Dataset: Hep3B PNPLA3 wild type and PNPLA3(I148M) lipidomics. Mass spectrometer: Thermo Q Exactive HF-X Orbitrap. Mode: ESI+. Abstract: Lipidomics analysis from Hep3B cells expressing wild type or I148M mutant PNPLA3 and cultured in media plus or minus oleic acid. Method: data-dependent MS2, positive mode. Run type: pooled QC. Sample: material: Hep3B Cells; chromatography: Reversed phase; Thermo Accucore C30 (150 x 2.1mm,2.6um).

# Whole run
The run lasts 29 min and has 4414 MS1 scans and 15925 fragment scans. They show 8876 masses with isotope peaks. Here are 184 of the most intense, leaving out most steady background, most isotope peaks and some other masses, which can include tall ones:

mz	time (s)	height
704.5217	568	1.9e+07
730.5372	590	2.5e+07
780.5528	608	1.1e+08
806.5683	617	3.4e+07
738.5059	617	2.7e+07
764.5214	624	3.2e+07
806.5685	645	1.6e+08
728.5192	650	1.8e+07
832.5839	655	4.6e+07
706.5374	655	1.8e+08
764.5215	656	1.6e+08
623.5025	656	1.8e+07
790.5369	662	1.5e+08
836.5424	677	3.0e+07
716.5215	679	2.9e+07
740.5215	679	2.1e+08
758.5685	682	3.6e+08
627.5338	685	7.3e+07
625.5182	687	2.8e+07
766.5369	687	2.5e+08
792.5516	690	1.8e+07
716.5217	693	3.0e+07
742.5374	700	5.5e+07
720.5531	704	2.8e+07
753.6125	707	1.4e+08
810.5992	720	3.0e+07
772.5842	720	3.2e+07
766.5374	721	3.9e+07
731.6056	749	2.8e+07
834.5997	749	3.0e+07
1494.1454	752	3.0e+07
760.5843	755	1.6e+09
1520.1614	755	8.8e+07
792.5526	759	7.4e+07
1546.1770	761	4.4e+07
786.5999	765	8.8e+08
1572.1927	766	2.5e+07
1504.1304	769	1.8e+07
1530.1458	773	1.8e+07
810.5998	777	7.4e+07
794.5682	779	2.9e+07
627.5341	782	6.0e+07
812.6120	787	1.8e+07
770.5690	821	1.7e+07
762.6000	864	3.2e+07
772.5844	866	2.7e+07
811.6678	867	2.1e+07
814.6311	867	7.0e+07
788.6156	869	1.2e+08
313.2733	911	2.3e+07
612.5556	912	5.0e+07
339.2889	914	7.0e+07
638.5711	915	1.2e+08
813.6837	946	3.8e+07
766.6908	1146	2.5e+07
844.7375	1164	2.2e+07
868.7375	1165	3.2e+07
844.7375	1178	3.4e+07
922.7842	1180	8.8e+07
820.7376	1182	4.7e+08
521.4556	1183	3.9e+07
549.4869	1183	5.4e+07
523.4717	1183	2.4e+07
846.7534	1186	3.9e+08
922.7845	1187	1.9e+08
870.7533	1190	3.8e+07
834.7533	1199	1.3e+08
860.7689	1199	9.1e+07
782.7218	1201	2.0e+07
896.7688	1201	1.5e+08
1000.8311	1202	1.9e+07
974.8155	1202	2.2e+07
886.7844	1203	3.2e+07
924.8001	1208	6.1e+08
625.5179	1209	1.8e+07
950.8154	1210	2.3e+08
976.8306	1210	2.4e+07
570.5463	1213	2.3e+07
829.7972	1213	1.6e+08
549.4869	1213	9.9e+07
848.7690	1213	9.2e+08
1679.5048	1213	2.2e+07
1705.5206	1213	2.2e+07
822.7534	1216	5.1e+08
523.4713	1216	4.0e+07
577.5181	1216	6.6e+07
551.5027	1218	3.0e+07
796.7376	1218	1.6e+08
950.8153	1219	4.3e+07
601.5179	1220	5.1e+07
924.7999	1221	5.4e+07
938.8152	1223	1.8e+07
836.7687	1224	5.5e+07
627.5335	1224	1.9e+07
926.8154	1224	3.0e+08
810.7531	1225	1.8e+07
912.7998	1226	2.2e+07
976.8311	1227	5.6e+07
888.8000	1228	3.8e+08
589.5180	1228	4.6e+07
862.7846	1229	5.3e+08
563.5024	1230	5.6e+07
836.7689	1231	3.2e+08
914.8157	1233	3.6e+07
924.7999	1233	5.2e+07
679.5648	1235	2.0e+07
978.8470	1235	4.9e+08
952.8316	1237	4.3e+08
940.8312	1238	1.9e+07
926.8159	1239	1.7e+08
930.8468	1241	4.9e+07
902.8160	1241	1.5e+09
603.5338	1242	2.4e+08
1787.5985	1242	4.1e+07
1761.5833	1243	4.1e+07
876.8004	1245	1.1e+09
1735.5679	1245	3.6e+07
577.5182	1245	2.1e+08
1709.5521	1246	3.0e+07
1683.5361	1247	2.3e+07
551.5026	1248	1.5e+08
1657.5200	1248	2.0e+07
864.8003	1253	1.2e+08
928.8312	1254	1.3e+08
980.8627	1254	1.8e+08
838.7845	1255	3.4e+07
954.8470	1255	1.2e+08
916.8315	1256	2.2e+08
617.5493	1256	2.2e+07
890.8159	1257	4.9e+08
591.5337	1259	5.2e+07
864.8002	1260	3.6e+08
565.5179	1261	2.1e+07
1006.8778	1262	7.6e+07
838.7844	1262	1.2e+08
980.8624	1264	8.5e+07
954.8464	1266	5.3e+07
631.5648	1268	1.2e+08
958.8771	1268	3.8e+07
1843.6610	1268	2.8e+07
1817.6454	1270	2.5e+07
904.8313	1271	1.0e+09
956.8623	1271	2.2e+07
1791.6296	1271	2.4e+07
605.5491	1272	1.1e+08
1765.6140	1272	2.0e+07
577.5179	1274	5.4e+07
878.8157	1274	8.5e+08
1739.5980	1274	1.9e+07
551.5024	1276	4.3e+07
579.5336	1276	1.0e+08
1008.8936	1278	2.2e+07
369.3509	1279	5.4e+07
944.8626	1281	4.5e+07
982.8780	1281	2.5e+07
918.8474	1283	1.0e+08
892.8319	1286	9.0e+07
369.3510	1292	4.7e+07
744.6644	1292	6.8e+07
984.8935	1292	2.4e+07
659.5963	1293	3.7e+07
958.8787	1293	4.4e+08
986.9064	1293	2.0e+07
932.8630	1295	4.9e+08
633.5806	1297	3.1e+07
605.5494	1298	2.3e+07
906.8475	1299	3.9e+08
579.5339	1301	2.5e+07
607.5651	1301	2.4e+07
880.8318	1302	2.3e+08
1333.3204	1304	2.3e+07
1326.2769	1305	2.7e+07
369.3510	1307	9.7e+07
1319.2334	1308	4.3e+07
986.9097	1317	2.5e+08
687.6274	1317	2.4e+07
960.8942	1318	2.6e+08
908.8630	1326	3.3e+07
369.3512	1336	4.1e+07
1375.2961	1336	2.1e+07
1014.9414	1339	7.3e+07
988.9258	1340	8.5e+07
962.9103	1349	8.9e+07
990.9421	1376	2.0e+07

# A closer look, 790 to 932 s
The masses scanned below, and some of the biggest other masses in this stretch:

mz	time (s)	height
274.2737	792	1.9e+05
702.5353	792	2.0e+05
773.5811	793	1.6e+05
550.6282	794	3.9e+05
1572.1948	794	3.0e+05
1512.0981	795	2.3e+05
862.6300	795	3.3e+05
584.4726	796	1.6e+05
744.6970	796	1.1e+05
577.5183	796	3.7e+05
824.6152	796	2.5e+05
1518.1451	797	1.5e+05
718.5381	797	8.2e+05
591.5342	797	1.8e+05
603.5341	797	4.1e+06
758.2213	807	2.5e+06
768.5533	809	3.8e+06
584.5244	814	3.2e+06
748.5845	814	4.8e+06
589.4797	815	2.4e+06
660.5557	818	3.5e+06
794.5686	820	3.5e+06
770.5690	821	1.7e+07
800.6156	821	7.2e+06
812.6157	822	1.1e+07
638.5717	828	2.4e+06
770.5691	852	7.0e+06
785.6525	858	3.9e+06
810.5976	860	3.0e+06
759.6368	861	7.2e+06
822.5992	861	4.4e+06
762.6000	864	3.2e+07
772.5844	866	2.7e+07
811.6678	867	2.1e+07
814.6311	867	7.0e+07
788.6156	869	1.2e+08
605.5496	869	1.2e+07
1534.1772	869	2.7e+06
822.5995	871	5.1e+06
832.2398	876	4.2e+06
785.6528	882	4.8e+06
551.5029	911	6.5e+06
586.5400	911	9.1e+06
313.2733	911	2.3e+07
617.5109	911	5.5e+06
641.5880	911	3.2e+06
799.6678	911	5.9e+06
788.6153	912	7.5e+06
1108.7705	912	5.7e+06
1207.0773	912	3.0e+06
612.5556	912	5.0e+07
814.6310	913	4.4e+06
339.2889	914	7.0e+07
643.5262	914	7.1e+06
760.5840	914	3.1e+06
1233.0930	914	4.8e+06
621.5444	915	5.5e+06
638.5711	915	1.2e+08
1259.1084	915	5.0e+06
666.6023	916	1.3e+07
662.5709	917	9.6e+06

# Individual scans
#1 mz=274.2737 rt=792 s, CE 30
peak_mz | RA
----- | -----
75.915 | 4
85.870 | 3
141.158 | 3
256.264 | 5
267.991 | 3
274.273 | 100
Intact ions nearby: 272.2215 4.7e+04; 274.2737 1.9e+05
Composition C16H36NO2+; not identified further.

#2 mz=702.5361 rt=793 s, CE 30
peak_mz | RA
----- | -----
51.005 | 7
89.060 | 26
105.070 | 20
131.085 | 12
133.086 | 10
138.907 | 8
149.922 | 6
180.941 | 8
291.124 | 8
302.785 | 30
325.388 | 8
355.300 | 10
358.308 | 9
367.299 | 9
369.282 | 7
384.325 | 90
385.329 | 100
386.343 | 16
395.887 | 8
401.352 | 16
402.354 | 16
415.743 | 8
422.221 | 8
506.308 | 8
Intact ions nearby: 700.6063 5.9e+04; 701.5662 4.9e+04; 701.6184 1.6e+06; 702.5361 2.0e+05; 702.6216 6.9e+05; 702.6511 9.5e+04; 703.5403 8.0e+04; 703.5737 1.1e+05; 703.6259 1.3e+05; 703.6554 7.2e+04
Not annotated. The spectrum may be mixed.

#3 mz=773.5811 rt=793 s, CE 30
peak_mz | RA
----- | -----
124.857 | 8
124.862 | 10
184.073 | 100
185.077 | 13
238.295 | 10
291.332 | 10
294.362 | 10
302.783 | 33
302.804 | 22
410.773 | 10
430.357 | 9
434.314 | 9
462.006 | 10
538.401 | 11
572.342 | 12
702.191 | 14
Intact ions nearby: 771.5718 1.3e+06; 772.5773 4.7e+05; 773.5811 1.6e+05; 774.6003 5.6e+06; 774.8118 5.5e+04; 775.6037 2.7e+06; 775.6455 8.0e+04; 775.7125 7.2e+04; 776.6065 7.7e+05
Best ion formula, uncertain: C42H82N2O8P+. This ion alone may not settle the call. Estimated probability 0.60.

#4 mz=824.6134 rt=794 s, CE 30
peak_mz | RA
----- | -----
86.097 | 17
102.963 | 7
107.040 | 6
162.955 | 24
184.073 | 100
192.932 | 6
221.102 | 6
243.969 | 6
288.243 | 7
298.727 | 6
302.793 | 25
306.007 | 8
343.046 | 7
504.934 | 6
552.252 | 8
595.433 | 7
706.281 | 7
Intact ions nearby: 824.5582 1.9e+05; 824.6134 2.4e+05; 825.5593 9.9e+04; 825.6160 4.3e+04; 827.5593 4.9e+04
Precursor ion composition C47H87NO8P+; no structure assigned.

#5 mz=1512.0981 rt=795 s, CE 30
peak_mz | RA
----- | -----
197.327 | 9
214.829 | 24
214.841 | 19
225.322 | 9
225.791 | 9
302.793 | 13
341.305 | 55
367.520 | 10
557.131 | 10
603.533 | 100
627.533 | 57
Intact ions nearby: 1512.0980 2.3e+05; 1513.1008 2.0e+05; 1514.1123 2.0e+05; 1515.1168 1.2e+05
Best ion formula, uncertain: C84H157N2O16P2+. This ion alone may not settle the call. Some main peaks are unassigned, so the spectrum may be mixed.

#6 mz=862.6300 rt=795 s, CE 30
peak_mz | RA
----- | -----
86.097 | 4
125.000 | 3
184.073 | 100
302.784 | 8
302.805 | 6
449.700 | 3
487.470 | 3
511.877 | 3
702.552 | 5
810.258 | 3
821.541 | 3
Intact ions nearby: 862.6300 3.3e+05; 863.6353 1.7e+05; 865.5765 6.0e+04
Lipid: PC 42:6 (C50H88NO8P, [M+H]+).

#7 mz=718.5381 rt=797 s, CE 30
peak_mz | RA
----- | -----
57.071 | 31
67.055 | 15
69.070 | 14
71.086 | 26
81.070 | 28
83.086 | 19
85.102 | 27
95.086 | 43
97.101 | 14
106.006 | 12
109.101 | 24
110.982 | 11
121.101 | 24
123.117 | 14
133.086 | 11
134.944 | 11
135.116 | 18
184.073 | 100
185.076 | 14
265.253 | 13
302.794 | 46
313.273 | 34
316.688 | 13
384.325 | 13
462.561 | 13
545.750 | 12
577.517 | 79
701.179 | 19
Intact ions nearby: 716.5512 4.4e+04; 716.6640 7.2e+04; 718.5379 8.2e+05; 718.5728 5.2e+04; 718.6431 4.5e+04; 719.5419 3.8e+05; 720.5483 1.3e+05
Fragments: 184.073 C5H15NO4P+, 95.086 C7H11+, 85.102 C6H13+, 81.070 C6H9+, 71.086 C5H11+, 57.071 C4H9+. Composition C39H77NO8P+; not identified further. Estimated probability 0.92. Class: Glycerophospholipids.

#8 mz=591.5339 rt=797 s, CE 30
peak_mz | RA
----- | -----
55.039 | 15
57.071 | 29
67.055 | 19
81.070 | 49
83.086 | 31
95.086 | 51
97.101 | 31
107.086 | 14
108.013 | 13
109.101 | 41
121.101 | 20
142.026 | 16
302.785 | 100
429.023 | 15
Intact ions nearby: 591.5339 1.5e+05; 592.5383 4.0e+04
Peaks explained: 109.101 C8H13+, 95.086 C7H11+, 83.086 C6H11+, 81.070 C6H9+. Best ion formula, uncertain: C38H71O4+. Estimated probability 0.74.

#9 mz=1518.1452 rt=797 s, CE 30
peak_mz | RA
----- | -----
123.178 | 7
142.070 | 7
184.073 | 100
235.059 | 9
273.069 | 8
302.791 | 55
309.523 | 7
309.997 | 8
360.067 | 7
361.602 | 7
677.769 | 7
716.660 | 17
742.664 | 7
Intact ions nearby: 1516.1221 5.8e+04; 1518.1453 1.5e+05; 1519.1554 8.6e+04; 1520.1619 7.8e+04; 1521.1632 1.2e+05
Probably PC 33:0, C41H82NO8P, as [2M+Na]+. This ion alone may not settle the call. Estimated probability 0.84.

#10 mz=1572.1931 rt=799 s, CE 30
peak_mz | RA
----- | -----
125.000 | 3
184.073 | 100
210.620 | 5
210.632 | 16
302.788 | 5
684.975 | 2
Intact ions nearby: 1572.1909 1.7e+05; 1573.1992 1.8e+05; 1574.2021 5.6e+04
Tentatively the lipid PC 36:2 (C44H84NO8P, [2M+H]+). This ion alone may not settle the call. Estimated probability 0.62.

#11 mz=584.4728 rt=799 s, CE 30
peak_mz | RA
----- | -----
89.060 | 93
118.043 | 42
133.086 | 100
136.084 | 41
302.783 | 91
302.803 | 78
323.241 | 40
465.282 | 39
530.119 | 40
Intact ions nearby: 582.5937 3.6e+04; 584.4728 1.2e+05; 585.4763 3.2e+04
Best ion formula, uncertain: C30H66NO9+. Some main peaks are unassigned, so the spectrum may be mixed.

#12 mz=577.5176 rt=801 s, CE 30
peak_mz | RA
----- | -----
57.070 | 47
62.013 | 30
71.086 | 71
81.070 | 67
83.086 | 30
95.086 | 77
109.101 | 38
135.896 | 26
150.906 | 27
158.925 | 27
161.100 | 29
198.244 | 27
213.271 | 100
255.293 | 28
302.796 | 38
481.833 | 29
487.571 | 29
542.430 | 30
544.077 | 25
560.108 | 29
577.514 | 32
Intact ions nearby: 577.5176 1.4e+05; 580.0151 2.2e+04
Composition C37H69O4+; not identified further. This scan alone may not settle the call. Some main peaks are unassigned, so the spectrum may be mixed.

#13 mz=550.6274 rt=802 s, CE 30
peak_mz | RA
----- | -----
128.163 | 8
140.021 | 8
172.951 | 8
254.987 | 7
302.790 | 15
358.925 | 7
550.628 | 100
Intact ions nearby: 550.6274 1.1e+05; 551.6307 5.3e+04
Reads as inorganic or metal-containing ion. Estimated probability 0.65.

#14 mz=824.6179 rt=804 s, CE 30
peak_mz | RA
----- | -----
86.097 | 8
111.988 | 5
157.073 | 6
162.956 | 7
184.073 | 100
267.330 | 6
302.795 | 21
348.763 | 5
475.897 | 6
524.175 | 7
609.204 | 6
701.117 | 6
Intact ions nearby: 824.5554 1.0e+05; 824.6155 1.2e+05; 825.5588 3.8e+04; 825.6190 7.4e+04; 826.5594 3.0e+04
Fragments: 184.073 C5H15NO4P+, 86.097 C5H12N+. Level 4: C47H87NO8P+.

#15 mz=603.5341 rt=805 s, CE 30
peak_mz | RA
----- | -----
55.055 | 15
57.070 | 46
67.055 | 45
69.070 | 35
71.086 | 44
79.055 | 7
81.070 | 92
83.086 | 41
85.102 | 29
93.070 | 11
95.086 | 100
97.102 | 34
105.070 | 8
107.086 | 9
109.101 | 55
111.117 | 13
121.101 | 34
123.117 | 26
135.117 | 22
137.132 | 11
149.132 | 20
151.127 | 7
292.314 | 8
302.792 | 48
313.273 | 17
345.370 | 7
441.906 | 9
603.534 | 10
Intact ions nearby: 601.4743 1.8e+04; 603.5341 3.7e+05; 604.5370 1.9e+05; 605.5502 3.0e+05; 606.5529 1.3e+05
Likely formula C39H72O5 ([M+H-H2O]+, ion C39H71O4+). Estimated probability 0.92. Class: Glycerolipids.

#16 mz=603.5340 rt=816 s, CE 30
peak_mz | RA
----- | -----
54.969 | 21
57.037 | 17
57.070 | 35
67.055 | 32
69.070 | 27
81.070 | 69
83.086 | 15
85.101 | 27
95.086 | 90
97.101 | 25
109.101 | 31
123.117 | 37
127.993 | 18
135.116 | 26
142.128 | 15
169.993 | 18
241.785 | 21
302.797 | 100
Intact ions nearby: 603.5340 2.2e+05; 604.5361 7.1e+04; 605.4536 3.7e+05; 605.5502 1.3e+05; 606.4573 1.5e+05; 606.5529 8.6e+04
Best ion formula, uncertain: C39H71O4+. The call may need more than this one scan. Estimated probability 0.72.

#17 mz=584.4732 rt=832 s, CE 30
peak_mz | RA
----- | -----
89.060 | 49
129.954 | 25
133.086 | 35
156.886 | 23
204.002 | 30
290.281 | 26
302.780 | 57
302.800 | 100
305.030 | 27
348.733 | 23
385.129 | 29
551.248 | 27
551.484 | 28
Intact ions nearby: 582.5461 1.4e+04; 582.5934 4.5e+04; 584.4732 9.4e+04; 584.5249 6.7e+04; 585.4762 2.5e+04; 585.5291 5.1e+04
Unassigned.

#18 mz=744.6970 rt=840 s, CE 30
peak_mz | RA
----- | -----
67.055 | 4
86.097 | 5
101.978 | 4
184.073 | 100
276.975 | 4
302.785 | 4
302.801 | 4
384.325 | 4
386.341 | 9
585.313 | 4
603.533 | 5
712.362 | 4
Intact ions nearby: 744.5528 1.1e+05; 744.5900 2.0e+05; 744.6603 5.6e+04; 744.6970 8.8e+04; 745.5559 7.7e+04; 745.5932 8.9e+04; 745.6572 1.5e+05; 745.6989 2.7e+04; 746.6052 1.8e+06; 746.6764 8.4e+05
Ranked ion formulas (unconfirmed): C45H95NO4P+ 0.08. The spectrum may be mixed.

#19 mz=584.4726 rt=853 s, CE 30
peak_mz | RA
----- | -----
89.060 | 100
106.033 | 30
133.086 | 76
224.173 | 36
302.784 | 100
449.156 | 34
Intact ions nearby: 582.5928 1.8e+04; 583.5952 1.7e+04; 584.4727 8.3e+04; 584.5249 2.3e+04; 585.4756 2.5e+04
Best ion formula, uncertain: C30H66NO9+. Some main peaks are unassigned, so the spectrum may be mixed.

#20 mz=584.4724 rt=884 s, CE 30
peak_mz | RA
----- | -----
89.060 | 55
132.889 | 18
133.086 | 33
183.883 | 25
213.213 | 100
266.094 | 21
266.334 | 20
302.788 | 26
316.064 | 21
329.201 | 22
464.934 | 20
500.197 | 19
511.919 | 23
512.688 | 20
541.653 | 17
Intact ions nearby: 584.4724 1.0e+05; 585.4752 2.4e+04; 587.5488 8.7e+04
Likely formula C30H62O9 ([M+NH4]+, ion C30H66NO9+). Some main peaks are unassigned, so the spectrum may be mixed.

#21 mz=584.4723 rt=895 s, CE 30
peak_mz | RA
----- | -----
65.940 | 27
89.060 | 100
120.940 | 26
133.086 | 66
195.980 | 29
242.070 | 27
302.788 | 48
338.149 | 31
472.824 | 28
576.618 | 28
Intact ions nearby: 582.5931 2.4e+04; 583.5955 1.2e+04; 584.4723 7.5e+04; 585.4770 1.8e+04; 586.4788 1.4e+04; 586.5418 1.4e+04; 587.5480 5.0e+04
Best ion formula, uncertain: C30H66NO9+. Some main peaks are unassigned, so the spectrum may be mixed.

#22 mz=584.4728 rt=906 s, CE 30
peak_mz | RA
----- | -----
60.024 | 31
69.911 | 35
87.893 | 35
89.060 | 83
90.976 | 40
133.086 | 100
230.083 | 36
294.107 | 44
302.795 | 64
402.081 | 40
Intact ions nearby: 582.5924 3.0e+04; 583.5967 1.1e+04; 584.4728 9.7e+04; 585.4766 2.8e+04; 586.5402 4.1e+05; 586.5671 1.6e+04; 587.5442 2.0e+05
Peaks explained: 133.086 C6H13O3+, 89.060 C4H9O2+. Best ion formula, uncertain: C30H66NO9+.

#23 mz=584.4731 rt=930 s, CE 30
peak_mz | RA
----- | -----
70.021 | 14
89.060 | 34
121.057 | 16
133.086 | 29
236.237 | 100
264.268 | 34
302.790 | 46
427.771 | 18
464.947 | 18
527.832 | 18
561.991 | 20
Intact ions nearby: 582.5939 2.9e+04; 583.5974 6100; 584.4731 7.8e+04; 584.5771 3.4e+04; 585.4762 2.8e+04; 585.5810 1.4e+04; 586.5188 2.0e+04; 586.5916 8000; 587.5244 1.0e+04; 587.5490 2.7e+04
No confident match or formula.

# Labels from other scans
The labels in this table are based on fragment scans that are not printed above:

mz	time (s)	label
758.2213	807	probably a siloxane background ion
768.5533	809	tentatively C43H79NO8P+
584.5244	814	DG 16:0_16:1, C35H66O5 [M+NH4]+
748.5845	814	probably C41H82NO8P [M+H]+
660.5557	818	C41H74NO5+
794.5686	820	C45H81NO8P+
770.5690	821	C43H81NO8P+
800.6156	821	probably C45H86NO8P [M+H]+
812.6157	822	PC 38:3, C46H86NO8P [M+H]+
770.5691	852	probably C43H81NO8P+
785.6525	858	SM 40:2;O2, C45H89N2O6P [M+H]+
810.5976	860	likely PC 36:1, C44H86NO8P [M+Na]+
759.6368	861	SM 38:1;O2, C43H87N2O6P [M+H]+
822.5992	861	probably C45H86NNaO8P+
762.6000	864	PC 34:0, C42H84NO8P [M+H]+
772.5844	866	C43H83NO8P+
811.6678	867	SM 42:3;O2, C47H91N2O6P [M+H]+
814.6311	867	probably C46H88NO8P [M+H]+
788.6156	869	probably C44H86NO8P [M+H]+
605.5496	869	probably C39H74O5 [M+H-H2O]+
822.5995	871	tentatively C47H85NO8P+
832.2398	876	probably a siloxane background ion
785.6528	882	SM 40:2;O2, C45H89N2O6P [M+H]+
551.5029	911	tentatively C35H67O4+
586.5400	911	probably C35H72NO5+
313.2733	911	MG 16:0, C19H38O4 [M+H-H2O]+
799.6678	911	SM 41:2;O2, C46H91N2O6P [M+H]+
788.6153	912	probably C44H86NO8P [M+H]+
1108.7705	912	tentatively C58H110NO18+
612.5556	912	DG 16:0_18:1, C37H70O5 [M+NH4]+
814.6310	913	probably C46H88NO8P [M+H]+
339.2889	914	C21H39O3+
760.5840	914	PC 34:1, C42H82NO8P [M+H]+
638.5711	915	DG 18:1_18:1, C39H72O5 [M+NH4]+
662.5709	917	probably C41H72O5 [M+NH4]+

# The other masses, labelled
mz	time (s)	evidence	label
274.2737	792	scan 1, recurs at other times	probably C16H36NO2+ (perhaps background, or a peak's tail)
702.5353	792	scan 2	not assigned
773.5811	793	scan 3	tentatively C42H82N2O8P+
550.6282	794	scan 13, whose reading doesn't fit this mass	not assigned
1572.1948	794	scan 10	tentatively PC 36:2, C44H84NO8P [2M+H]+
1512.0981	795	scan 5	tentatively C84H157N2O16P2+ (the spectrum may be mixed)
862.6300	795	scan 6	PC 42:6, C50H88NO8P [M+H]+
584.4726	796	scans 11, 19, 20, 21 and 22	probably C30H62O9 [M+NH4]+ (the spectrum may be mixed)
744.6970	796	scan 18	not assigned
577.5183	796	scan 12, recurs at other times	probably C37H69O4+ (the spectrum may be mixed) (perhaps background, or a peak's tail)
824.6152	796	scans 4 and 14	C47H87NO8P+
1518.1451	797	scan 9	likely PC 33:0, C41H82NO8P [2M+Na]+
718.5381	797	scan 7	C39H77NO8P+
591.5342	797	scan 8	tentatively C38H71O4+
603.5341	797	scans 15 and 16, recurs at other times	probably C39H72O5 [M+H-H2O]+ (perhaps background, or a peak's tail)
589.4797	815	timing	probably [M+Na]+ of the molecule that gives 584.5244 (DG 16:0_16:1)
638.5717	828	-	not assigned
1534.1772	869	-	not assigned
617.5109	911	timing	probably [M+Na]+ of the molecule that gives 612.5556 (DG 16:0_18:1)
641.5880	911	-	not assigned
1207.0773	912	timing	probably [2M+NH4]+ of the molecule that gives 612.5556 (DG 16:0_18:1)
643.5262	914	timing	probably [M+Na]+ of the molecule that gives 638.5711 (DG 18:1_18:1)
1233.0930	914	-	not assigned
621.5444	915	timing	probably [M+H]+ of the molecule that gives 638.5711 (DG 18:1_18:1)
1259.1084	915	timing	probably [2M+NH4]+ of the molecule that gives 638.5711 (DG 18:1_18:1)
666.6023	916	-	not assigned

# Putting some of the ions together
- At 814 s, 2 masses probably come from one molecule, DG 16:0_16:1 (C35H66O5): 584.5244 [M+NH4]+ and 589.4797 [M+Na]+.
- At 912 s, 3 masses probably come from one molecule, DG 16:0_18:1 (C37H70O5): 612.5556 [M+NH4]+, 617.5109 [M+Na]+ and 1207.0773 [2M+NH4]+.
- At 915 s, 4 masses probably come from one molecule, DG 18:1_18:1 (C39H72O5): 638.5711 [M+NH4]+, 621.5444 [M+H]+, 643.5262 [M+Na]+ and 1259.1084 [2M+NH4]+.